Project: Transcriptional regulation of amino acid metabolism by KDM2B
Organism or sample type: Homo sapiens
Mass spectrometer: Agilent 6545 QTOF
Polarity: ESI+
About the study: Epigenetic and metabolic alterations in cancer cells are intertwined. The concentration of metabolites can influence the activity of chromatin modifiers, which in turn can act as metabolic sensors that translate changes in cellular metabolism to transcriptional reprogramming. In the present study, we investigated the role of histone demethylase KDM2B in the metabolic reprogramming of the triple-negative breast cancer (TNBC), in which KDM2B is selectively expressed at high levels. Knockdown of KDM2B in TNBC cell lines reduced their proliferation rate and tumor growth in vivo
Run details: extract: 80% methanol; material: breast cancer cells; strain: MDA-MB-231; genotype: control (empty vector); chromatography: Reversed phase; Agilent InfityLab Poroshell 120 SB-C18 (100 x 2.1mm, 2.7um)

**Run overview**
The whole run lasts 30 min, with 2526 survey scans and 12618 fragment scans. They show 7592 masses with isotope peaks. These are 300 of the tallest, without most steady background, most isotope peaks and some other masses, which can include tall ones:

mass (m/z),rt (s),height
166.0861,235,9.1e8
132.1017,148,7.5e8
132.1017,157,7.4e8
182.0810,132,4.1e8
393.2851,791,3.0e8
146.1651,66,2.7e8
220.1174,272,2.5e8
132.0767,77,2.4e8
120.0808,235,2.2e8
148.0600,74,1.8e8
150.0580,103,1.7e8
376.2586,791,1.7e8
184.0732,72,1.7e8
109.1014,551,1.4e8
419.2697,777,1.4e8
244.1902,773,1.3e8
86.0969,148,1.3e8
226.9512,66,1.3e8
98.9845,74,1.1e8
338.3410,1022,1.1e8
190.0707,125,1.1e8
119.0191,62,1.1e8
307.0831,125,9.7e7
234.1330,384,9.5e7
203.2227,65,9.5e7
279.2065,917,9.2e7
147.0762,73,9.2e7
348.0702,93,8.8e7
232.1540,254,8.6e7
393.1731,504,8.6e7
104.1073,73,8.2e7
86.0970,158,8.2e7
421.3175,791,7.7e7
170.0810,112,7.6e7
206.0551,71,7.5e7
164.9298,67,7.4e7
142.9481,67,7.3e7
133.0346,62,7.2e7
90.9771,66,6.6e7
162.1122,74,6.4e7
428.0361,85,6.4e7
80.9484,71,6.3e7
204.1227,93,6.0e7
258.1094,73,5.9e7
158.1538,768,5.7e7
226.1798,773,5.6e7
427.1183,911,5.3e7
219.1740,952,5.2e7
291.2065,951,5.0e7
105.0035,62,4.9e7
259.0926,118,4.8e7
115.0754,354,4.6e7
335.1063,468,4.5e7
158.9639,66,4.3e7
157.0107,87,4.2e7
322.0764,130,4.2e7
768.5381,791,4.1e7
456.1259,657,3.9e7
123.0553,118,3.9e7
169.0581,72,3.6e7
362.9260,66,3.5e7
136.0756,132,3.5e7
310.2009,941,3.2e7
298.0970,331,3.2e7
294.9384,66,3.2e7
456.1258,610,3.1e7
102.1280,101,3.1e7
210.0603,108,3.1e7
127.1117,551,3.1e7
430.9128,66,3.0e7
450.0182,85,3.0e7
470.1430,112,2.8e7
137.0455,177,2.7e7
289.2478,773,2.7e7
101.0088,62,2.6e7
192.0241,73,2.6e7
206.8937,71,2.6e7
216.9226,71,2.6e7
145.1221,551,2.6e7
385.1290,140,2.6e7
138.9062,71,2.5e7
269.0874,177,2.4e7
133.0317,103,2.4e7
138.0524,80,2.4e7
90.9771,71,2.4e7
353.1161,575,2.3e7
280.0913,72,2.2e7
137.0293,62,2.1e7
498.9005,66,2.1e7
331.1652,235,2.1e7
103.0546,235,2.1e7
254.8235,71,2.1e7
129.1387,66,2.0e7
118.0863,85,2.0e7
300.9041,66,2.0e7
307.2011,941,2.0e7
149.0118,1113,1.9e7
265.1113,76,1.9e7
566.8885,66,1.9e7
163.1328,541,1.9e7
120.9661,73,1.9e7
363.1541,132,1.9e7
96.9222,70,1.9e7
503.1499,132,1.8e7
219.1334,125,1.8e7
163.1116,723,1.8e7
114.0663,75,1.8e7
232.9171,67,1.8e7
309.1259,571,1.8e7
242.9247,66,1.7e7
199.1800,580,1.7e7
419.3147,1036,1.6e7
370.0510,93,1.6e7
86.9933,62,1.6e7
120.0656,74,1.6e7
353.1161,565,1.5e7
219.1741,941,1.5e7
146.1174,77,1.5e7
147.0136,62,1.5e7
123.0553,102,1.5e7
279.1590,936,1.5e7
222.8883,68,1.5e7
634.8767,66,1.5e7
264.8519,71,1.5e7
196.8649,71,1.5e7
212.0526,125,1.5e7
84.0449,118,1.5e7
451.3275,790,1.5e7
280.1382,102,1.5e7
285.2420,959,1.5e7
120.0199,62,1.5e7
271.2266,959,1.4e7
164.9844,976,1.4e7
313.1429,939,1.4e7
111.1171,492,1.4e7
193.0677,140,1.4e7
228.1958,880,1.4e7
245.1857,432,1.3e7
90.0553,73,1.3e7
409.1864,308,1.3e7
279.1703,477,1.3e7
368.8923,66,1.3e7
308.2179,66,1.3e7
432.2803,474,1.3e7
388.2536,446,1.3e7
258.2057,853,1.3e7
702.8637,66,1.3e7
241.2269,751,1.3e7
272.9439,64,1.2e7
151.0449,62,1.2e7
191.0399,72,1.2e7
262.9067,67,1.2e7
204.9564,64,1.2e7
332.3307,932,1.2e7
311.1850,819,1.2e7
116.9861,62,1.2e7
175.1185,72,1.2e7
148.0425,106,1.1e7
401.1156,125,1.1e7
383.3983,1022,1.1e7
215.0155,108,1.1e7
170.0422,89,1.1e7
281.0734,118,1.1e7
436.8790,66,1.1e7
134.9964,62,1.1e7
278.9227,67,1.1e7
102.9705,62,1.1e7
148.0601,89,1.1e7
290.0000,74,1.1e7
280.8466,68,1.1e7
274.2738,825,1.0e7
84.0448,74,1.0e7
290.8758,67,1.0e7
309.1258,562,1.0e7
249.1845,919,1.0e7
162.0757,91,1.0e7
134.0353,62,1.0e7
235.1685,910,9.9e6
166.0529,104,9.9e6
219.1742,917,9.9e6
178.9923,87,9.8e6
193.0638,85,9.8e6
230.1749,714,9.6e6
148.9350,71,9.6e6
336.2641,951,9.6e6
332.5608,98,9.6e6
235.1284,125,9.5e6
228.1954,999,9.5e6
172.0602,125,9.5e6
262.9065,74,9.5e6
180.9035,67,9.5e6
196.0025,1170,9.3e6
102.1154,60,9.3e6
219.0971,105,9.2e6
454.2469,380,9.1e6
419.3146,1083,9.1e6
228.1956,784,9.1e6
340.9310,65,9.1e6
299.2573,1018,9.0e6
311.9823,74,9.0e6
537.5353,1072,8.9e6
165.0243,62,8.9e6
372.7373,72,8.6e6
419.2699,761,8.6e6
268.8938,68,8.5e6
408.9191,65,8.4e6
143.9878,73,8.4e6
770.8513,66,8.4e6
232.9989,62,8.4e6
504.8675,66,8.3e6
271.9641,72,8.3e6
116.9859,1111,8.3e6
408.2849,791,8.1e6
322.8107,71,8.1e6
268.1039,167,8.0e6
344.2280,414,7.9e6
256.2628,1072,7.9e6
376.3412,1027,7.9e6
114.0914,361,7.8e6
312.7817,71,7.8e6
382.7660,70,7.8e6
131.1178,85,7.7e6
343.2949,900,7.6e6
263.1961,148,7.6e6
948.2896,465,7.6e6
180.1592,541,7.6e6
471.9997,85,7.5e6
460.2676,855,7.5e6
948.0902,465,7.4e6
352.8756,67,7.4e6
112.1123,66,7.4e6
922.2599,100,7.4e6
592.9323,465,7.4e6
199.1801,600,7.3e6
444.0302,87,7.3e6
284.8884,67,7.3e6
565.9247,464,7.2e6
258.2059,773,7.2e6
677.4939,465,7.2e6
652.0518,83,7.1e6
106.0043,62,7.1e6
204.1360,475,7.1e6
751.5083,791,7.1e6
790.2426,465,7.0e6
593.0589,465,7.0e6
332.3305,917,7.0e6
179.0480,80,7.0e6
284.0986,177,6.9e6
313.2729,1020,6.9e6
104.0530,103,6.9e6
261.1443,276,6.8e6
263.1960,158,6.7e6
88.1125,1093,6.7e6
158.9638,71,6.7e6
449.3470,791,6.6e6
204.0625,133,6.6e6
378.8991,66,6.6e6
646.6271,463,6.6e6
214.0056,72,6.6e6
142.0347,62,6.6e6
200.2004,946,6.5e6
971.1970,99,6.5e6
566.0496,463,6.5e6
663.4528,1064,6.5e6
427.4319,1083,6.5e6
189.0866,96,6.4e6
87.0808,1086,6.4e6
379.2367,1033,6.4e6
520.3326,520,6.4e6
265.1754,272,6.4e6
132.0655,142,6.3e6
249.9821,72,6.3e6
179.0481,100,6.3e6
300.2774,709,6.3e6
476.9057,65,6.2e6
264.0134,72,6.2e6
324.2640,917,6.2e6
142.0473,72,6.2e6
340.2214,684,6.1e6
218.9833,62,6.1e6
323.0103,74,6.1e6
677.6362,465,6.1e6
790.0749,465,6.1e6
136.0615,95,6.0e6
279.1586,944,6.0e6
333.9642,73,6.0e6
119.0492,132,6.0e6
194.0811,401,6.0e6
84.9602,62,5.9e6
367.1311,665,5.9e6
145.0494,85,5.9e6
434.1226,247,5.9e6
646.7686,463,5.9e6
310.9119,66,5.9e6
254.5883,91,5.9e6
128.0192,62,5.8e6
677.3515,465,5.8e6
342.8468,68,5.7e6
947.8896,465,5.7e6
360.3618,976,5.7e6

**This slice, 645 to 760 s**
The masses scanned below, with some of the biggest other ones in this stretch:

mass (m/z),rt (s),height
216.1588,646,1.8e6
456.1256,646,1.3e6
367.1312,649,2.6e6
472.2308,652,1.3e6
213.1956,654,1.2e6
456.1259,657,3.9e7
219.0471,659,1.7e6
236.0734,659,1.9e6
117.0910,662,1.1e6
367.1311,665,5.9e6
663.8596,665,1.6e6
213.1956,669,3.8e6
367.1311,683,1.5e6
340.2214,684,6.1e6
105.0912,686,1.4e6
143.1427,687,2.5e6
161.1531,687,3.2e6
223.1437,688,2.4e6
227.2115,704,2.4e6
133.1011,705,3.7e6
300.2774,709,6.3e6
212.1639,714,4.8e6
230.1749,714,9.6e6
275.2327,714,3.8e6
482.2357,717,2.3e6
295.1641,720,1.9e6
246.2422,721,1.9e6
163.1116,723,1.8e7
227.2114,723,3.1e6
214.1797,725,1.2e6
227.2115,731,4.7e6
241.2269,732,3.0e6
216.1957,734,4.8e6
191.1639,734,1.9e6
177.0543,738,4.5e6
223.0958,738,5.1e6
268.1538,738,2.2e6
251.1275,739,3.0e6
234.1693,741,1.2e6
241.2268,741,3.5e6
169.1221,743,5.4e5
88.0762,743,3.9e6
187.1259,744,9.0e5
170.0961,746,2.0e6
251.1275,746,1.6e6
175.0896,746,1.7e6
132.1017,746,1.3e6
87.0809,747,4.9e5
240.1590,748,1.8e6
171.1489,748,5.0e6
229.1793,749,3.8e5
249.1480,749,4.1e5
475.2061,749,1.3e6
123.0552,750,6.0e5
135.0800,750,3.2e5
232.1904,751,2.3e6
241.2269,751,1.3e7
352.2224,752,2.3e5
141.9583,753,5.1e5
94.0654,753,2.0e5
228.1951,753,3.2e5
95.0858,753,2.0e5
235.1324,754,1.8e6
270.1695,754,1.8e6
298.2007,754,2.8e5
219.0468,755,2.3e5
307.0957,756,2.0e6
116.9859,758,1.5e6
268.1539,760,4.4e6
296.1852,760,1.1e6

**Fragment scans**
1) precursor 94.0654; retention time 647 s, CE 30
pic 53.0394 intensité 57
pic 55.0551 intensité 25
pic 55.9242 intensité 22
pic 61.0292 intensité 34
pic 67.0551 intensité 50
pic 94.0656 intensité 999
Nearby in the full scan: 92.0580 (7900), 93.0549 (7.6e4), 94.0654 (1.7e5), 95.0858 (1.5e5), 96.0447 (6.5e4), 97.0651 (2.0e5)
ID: Neutral losses: HCN to 67.0551. Tentative composition C6H8N+. Estimated probability 0.88.

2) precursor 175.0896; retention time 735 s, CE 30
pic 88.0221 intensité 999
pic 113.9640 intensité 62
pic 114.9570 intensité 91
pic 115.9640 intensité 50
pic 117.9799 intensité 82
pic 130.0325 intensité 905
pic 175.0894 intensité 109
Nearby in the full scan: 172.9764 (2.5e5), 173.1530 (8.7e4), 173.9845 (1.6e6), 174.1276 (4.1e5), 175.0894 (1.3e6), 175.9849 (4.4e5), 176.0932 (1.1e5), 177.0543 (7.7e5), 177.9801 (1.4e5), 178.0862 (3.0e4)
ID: Neutral losses: C2H7N to 130.0325. Likely formula C7H14N2OS ([M+H]+, ion C7H15N2OS+). Estimated probability 0.89.
Candidates for C7H14N2OS [M+H]+, with the chance of each:
  N,N-dimethylmorpholine-4-carbothioamide, CN(C)C(=S)N1CCOCC1, p=37%
  other, p=63%

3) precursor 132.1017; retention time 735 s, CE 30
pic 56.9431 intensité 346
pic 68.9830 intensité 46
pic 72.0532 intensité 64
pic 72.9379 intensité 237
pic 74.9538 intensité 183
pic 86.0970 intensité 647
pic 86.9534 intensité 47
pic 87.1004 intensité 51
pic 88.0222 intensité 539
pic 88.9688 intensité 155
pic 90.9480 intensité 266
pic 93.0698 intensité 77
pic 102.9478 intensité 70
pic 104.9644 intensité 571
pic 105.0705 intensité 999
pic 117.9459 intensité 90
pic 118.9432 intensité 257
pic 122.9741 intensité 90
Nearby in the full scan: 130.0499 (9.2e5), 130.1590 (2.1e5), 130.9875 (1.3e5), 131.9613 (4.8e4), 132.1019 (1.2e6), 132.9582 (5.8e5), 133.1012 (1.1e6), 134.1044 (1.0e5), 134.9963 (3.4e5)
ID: Neutral losses: CH2O2 to 86.0970. Composition C6H14NO2+; not identified further. Some main peaks are unassigned, so the spectrum may be mixed.

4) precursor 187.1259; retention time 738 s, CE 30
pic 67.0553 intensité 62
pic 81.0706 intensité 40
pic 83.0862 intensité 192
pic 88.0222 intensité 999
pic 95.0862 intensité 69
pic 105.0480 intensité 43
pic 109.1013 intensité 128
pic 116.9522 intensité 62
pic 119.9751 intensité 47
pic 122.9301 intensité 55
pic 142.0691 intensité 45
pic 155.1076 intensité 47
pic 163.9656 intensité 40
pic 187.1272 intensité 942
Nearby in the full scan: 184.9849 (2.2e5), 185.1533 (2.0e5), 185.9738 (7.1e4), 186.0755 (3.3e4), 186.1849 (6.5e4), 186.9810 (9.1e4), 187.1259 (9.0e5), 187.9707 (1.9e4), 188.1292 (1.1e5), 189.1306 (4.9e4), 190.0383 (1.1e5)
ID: Likely formula C9H18N2S ([M+H]+, ion C9H19N2S+). Estimated probability 0.74.
Candidates for C9H18N2S [M+H]+, with the chance of each:
  3-cyclohexyl-1,1-dimethylthiourea, CN(C)C(=S)NC1CCCCC1, p=31%
  other, p=69%

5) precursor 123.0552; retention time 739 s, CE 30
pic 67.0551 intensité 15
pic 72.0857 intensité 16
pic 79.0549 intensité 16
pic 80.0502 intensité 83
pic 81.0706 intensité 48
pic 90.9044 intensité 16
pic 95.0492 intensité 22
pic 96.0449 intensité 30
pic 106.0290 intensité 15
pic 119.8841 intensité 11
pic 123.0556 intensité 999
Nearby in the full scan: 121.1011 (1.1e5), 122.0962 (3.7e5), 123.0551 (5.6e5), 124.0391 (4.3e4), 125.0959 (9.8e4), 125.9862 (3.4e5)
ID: Neutral losses: NH3 to 106.0290, HCN to 96.0449, HNCO to 80.0502. Likely Nicotinamide, NC(=O)c1cccnc1 or a close isomer (C6H6N2O, [M+H]+). Estimated probability 0.71. Class: Pyridines and derivatives.
Candidates for C6H6N2O [M+H]+, with the chance of each:
  Nicotinamide, NC(=O)c1cccnc1, p=43%
  Isonicotinamide, NC(=O)c1ccncc1, p=5%
  other, p=52%

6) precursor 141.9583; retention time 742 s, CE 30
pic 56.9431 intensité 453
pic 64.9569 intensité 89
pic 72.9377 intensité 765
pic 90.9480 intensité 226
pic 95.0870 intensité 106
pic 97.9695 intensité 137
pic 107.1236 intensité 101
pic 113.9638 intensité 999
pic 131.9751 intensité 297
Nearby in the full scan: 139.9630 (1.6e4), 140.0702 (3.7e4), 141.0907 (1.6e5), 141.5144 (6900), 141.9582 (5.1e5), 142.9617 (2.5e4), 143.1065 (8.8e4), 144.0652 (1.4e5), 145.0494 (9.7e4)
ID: Likely inorganic or metal-containing ion. Estimated probability 0.80.

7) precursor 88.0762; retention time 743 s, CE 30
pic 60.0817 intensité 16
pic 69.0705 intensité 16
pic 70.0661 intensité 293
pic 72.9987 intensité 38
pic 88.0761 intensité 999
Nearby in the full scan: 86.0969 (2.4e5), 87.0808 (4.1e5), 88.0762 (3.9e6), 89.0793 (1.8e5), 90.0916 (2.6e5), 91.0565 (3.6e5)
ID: Neutral losses: H2O to 70.0661. Composition C4H10NO+; not identified further. Estimated probability 0.92.
Candidates, with the chance of each:
  Diethanolamine, OCCNCCO as [M+H-H2O]+, p=28%
  1,2-dimethylaziridin-2-ol, CN1CC1(C)O as [M+H]+, p=5%
  2-(1-Aziridinyl)ethanol, OCCN1CC1 as [M+H]+, p=4%
  other, p=63%

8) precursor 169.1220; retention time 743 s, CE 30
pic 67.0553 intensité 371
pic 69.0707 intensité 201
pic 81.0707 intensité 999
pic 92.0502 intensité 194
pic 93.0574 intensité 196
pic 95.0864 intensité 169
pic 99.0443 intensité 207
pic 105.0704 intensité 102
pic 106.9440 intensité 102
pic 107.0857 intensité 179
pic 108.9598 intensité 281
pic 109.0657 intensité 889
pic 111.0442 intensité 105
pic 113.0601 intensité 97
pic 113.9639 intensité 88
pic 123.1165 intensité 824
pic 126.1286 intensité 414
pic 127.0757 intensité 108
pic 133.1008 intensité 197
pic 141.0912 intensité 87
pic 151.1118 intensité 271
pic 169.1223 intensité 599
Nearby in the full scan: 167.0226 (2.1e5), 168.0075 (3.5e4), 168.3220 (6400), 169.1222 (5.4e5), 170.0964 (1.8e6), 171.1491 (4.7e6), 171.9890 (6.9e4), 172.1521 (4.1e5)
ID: Composition C10H17O2+; not identified further. Estimated probability 1.00.

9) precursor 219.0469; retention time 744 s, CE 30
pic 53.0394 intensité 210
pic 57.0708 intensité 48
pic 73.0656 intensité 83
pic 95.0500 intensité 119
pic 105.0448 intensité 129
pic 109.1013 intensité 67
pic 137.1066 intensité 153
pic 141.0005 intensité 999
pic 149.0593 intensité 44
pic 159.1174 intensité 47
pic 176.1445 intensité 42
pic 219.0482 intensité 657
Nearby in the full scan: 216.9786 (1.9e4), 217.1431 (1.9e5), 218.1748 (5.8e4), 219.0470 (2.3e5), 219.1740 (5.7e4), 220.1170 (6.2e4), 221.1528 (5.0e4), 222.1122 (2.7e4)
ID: Neutral losses: C6H6 to 141.0005. Likely Diphenylsulfone, O=S(=O)(c1ccccc1)c1ccccc1 (C12H10O2S, [M+H]+). Estimated probability 0.90. Class: Benzene and substituted derivatives.
Candidates for C12H10O2S [M+H]+, with the chance of each:
  Diphenylsulfone, O=S(=O)(c1ccccc1)c1ccccc1, p=90%
  other, p=10%

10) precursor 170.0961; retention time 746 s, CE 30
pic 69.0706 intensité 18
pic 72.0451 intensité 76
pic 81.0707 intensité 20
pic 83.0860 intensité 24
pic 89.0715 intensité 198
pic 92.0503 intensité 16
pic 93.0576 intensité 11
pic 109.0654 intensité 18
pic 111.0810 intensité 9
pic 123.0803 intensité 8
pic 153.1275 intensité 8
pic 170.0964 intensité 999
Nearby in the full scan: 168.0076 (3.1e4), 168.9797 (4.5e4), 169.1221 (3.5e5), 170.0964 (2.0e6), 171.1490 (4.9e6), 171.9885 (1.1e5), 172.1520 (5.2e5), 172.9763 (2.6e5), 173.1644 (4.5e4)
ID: Composition C12H12N+; not identified further.

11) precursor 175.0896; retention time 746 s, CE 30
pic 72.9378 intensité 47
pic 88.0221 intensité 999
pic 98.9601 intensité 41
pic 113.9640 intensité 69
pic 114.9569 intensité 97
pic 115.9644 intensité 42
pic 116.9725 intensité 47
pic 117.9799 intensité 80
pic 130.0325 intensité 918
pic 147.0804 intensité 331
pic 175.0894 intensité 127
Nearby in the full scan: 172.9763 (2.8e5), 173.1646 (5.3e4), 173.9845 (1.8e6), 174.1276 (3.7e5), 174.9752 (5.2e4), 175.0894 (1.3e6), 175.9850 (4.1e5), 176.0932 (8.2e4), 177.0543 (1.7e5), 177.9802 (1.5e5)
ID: Neutral losses: C2H7N to 130.0325. Likely formula C7H14N2OS ([M+H]+, ion C7H15N2OS+). Estimated probability 0.86.
Candidates for C7H14N2OS [M+H]+, with the chance of each:
  N,N-dimethylmorpholine-4-carbothioamide, CN(C)C(=S)N1CCOCC1, p=36%
  other, p=64%

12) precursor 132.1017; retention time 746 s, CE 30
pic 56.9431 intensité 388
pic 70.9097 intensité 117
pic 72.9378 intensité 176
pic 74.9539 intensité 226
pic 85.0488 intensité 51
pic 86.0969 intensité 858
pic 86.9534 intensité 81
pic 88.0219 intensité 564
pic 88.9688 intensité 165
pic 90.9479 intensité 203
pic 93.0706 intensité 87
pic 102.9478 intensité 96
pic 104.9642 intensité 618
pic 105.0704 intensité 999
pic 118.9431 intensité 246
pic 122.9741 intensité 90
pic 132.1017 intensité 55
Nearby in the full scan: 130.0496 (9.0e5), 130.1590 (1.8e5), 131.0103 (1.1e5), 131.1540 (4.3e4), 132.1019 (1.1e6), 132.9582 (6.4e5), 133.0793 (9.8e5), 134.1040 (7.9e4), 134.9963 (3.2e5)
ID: Neutral losses: CH2O2 to 86.0969. Composition C6H14NO2+; not identified further. Some main peaks are unassigned, so the spectrum may be mixed.

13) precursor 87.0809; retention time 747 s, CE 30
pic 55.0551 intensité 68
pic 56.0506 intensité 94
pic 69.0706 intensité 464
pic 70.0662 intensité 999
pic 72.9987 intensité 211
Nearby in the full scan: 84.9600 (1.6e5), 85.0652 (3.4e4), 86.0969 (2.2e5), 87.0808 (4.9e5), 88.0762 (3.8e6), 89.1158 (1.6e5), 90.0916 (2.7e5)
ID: Neutral losses: H2O to 69.0706. Low-mass fragments fit 69.0706 C5H9+. No formula scored well. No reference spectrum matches.

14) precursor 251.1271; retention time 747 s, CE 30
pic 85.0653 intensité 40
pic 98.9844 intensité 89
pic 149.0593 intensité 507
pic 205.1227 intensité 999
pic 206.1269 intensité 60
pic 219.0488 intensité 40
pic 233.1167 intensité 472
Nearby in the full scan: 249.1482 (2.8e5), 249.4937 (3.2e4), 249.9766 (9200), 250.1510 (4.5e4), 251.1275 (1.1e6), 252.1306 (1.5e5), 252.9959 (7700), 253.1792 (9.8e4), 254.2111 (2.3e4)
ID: Composition C14H19O4+; not identified further. This ion alone may not settle the call. Estimated probability 0.97.

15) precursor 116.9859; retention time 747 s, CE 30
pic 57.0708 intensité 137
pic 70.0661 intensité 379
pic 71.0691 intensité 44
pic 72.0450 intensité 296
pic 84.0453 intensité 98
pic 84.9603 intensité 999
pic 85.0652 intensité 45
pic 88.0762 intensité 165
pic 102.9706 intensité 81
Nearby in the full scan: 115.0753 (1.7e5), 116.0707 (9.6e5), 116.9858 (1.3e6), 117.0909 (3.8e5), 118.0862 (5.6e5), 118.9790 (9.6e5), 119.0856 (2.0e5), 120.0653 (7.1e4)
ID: Neutral losses: CH4O to 84.9603. No formula scored well. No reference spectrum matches.

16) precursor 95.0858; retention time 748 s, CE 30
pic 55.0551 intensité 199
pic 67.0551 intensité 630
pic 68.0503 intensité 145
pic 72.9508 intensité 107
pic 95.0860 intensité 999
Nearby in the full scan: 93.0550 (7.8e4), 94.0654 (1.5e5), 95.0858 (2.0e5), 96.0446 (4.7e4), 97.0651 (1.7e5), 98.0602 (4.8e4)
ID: Composition C7H11+; not identified further. Estimated probability 0.99.

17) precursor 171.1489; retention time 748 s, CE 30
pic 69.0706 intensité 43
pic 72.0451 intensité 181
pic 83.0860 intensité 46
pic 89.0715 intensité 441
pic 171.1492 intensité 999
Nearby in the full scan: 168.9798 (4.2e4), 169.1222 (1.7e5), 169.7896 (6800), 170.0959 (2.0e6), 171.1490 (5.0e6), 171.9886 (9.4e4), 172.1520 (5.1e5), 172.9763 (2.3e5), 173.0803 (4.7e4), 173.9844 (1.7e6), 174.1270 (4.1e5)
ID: [M+H]+ of C9H18N2O; best candidate, uncertain: 3-Cyclohexyl-1,1-dimethylurea, CN(C)C(=O)NC1CCCCC1. Estimated probability 0.65.
Candidates for C9H18N2O [M+H]+, with the chance of each:
  3-Cyclohexyl-1,1-dimethylurea, CN(C)C(=O)NC1CCCCC1, p=65%
  other, p=35%

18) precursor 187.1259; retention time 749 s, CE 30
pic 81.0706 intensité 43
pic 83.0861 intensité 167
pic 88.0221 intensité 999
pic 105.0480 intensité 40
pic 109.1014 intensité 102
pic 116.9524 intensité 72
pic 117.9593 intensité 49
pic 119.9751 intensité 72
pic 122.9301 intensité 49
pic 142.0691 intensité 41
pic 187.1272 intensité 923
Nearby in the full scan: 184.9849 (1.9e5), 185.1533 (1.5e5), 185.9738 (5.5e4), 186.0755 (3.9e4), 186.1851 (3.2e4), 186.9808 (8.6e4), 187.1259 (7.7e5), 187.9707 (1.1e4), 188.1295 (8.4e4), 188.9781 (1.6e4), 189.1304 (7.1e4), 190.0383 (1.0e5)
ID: [M+H]+ of C9H18N2S; best candidate, uncertain: 3-cyclohexyl-1,1-dimethylthiourea, CN(C)C(=S)NC1CCCCC1. Estimated probability 0.60.
Candidates for C9H18N2S [M+H]+, with the chance of each:
  3-cyclohexyl-1,1-dimethylthiourea, CN(C)C(=S)NC1CCCCC1, p=60%
  other, p=40%

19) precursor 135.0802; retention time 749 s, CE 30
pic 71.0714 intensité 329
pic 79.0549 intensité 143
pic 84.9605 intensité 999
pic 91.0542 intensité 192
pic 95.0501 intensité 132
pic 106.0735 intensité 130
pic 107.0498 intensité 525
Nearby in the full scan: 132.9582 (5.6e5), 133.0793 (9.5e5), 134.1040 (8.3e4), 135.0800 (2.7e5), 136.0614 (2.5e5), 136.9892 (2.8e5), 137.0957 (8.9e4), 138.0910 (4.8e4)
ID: Neutral losses: C2H4 to 107.0498. Composition C9H11O+; not identified further. Some main peaks are unassigned, so the spectrum may be mixed.

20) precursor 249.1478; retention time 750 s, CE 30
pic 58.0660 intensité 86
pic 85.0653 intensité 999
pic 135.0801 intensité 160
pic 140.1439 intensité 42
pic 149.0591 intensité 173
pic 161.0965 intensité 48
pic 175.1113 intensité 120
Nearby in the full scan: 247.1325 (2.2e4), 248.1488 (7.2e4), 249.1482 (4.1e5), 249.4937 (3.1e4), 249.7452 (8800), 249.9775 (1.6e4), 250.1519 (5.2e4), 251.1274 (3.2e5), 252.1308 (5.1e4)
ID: Composition C15H21O3+; not identified further. Estimated probability 1.00.
Candidates for C15H20O3 [M+H]+, with the chance of each:
  1-(4-ethoxyphenyl)-2-(1-methoxycyclobutyl)ethanone, CCOc1ccc(C(=O)CC2(OC)CCC2)cc1, p=8%
  1-(4-ethoxyphenyl)-2-(oxan-2-yl)ethanone, CCOc1ccc(C(=O)CC2CCCCO2)cc1, p=5%
  other, p=87%

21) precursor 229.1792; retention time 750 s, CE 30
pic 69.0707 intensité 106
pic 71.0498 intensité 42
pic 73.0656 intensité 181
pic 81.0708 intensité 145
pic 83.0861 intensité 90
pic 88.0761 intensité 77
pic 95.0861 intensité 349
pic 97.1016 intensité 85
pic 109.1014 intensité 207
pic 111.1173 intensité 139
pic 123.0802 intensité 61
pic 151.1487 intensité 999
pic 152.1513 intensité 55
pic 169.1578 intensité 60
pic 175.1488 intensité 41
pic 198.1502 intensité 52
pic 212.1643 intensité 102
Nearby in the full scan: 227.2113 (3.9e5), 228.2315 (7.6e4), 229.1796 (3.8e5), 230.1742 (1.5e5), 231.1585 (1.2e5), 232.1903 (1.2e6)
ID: Likely formula C13H24O3 ([M+H]+, ion C13H25O3+). Estimated probability 0.94.

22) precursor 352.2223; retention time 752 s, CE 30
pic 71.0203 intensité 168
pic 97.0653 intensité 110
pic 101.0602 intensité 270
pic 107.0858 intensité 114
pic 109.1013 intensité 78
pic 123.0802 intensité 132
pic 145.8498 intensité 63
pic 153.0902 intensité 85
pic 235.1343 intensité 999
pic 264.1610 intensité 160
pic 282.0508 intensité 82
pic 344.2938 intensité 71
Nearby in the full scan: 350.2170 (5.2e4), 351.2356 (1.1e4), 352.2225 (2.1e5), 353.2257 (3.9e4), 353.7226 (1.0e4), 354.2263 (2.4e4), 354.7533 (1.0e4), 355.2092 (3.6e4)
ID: Best formula C18H29N3O4 as [M+H]+; not identified further.

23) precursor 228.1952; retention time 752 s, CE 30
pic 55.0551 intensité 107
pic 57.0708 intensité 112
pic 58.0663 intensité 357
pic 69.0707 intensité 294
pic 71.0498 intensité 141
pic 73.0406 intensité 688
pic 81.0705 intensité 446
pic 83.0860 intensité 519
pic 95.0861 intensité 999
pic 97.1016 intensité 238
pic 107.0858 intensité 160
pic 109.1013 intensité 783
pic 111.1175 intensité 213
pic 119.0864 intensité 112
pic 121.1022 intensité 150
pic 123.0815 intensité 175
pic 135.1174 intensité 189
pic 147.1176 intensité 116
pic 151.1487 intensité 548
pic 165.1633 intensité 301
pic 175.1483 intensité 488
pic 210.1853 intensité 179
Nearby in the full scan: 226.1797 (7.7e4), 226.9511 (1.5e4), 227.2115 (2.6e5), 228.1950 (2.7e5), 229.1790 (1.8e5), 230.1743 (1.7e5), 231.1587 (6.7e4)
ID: Likely formula C13H22O2 ([M+NH4]+, ion C13H26NO2+). Estimated probability 0.97.

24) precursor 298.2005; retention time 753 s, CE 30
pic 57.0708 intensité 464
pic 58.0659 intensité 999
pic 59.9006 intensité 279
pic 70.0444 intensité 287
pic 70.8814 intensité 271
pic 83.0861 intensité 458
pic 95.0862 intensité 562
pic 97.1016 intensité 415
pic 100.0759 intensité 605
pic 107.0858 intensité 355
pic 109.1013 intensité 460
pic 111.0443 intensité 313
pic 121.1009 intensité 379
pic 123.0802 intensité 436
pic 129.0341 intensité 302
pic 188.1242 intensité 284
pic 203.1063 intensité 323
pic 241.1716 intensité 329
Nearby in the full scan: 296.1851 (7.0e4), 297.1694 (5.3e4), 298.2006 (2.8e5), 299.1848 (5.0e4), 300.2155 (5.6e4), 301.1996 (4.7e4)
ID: Composition C16H28NO4+; not identified further. Estimated probability 0.98.

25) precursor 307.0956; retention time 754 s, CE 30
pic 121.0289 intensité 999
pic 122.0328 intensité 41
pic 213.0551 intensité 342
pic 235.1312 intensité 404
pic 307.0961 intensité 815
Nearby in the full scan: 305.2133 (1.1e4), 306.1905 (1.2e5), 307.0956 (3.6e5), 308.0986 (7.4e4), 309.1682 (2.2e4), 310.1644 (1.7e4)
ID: Likely formula C19H14O4 ([M+H]+, ion C19H15O4+). Estimated probability 0.99. Class: Benzene and substituted derivatives.
Candidates for C19H14O4 [M+H]+, with the chance of each:
  O=C(c1ccc(O)cc1)c1ccc(O)cc1-c1ccc(O)cc1, p=11%
  [4-(4-hydroxyphenoxy)phenyl]-(4-hydroxyphenyl)methanone, O=C(c1ccc(O)cc1)c1ccc(Oc2ccc(O)cc2)cc1, p=4%
  O=C(c1ccc(O)cc1)c1ccc(O)c(-c2ccc(O)cc2)c1, p=3%
  other, p=82%

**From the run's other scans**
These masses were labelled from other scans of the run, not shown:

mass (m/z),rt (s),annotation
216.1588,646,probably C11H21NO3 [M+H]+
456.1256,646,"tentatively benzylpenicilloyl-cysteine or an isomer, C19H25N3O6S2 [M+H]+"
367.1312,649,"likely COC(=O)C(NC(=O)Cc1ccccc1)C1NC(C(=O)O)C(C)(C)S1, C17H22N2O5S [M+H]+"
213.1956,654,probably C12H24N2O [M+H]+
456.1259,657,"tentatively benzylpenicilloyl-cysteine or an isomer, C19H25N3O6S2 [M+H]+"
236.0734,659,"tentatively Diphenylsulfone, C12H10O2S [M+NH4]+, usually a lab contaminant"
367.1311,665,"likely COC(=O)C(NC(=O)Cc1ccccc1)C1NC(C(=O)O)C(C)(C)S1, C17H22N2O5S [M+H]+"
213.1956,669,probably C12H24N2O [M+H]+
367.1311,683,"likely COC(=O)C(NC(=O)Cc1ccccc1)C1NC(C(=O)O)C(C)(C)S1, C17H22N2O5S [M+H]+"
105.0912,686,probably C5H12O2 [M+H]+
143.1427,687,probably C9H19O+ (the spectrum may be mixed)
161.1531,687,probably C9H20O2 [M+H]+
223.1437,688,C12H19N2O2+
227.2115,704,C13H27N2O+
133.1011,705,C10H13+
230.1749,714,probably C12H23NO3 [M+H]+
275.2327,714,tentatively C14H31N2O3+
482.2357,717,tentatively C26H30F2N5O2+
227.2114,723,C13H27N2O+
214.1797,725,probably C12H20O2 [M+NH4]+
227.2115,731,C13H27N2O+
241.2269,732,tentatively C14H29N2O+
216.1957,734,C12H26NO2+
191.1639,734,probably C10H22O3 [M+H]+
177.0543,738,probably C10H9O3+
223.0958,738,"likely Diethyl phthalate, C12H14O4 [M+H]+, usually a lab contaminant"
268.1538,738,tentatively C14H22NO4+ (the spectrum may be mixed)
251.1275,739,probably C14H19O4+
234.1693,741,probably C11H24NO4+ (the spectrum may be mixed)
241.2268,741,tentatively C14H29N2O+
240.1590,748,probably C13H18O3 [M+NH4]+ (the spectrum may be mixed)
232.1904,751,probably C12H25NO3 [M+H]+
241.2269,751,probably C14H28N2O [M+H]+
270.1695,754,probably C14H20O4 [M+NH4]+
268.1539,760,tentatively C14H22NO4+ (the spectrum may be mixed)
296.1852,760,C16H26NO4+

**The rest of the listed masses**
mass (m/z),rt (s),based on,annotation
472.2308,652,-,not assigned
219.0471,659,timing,"probably [M+H]+ of the molecule that gives 236.0734 (tentatively Diphenylsulfone), usually a lab contaminant"
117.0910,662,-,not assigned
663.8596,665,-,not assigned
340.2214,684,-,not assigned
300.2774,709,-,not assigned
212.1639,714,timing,probably [M+H-H2O]+ of the molecule that gives 230.1749 (C12H23NO3)
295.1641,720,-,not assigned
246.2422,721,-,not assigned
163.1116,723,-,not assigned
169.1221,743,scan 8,C10H17O2+
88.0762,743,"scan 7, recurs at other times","C4H10NO+ (perhaps background, or a peak's tail)"
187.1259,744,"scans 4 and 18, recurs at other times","tentatively 3-cyclohexyl-1,1-dimethylthiourea, C9H18N2S [M+H]+ (perhaps background, or a peak's tail)"
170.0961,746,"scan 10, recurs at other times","probably C12H12N+ (perhaps background, or a peak's tail)"
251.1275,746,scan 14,probably C14H19O4+
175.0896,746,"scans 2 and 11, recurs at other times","probably C7H14N2OS [M+H]+ (perhaps background, or a peak's tail)"
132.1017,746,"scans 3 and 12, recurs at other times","probably C6H14NO2+ (the spectrum may be mixed) (perhaps background, or a peak's tail)"
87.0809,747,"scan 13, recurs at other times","not assigned (perhaps background, or a peak's tail)"
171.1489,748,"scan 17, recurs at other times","tentatively 3-Cyclohexyl-1,1-dimethylurea, C9H18N2O [M+H]+ (perhaps background, or a peak's tail)"
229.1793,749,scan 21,probably C13H24O3 [M+H]+
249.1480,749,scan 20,C15H21O3+
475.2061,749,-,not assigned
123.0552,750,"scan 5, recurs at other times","likely Nicotinamide or an isomer, C6H6N2O [M+H]+ (perhaps background, or a peak's tail)"
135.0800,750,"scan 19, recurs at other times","probably C9H11O+ (the spectrum may be mixed) (perhaps background, or a peak's tail)"
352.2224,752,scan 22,probably C18H29N3O4 [M+H]+
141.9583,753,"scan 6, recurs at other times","probably an inorganic or metal-containing ion (perhaps background, or a peak's tail)"
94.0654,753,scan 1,tentatively C6H8N+
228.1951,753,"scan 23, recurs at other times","probably C13H22O2 [M+NH4]+ (perhaps background, or a peak's tail)"
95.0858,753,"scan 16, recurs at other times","C7H11+ (perhaps background, or a peak's tail)"
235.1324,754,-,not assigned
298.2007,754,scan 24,C16H28NO4+
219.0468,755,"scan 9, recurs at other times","likely Diphenylsulfone, C12H10O2S [M+H]+, usually a lab contaminant (perhaps background, or a peak's tail)"
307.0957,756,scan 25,probably C19H14O4 [M+H]+
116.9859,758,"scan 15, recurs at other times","not assigned (perhaps background, or a peak's tail)"

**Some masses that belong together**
- At 659 s, 2 masses probably come from one molecule, tentatively Diphenylsulfone (C12H10O2S), usually a lab contaminant: 236.0734 [M+NH4]+ and 219.0471 [M+H]+.
- At 714 s, 2 masses probably come from one molecule, C12H23NO3: 230.1749 [M+H]+ and 212.1639 [M+H-H2O]+.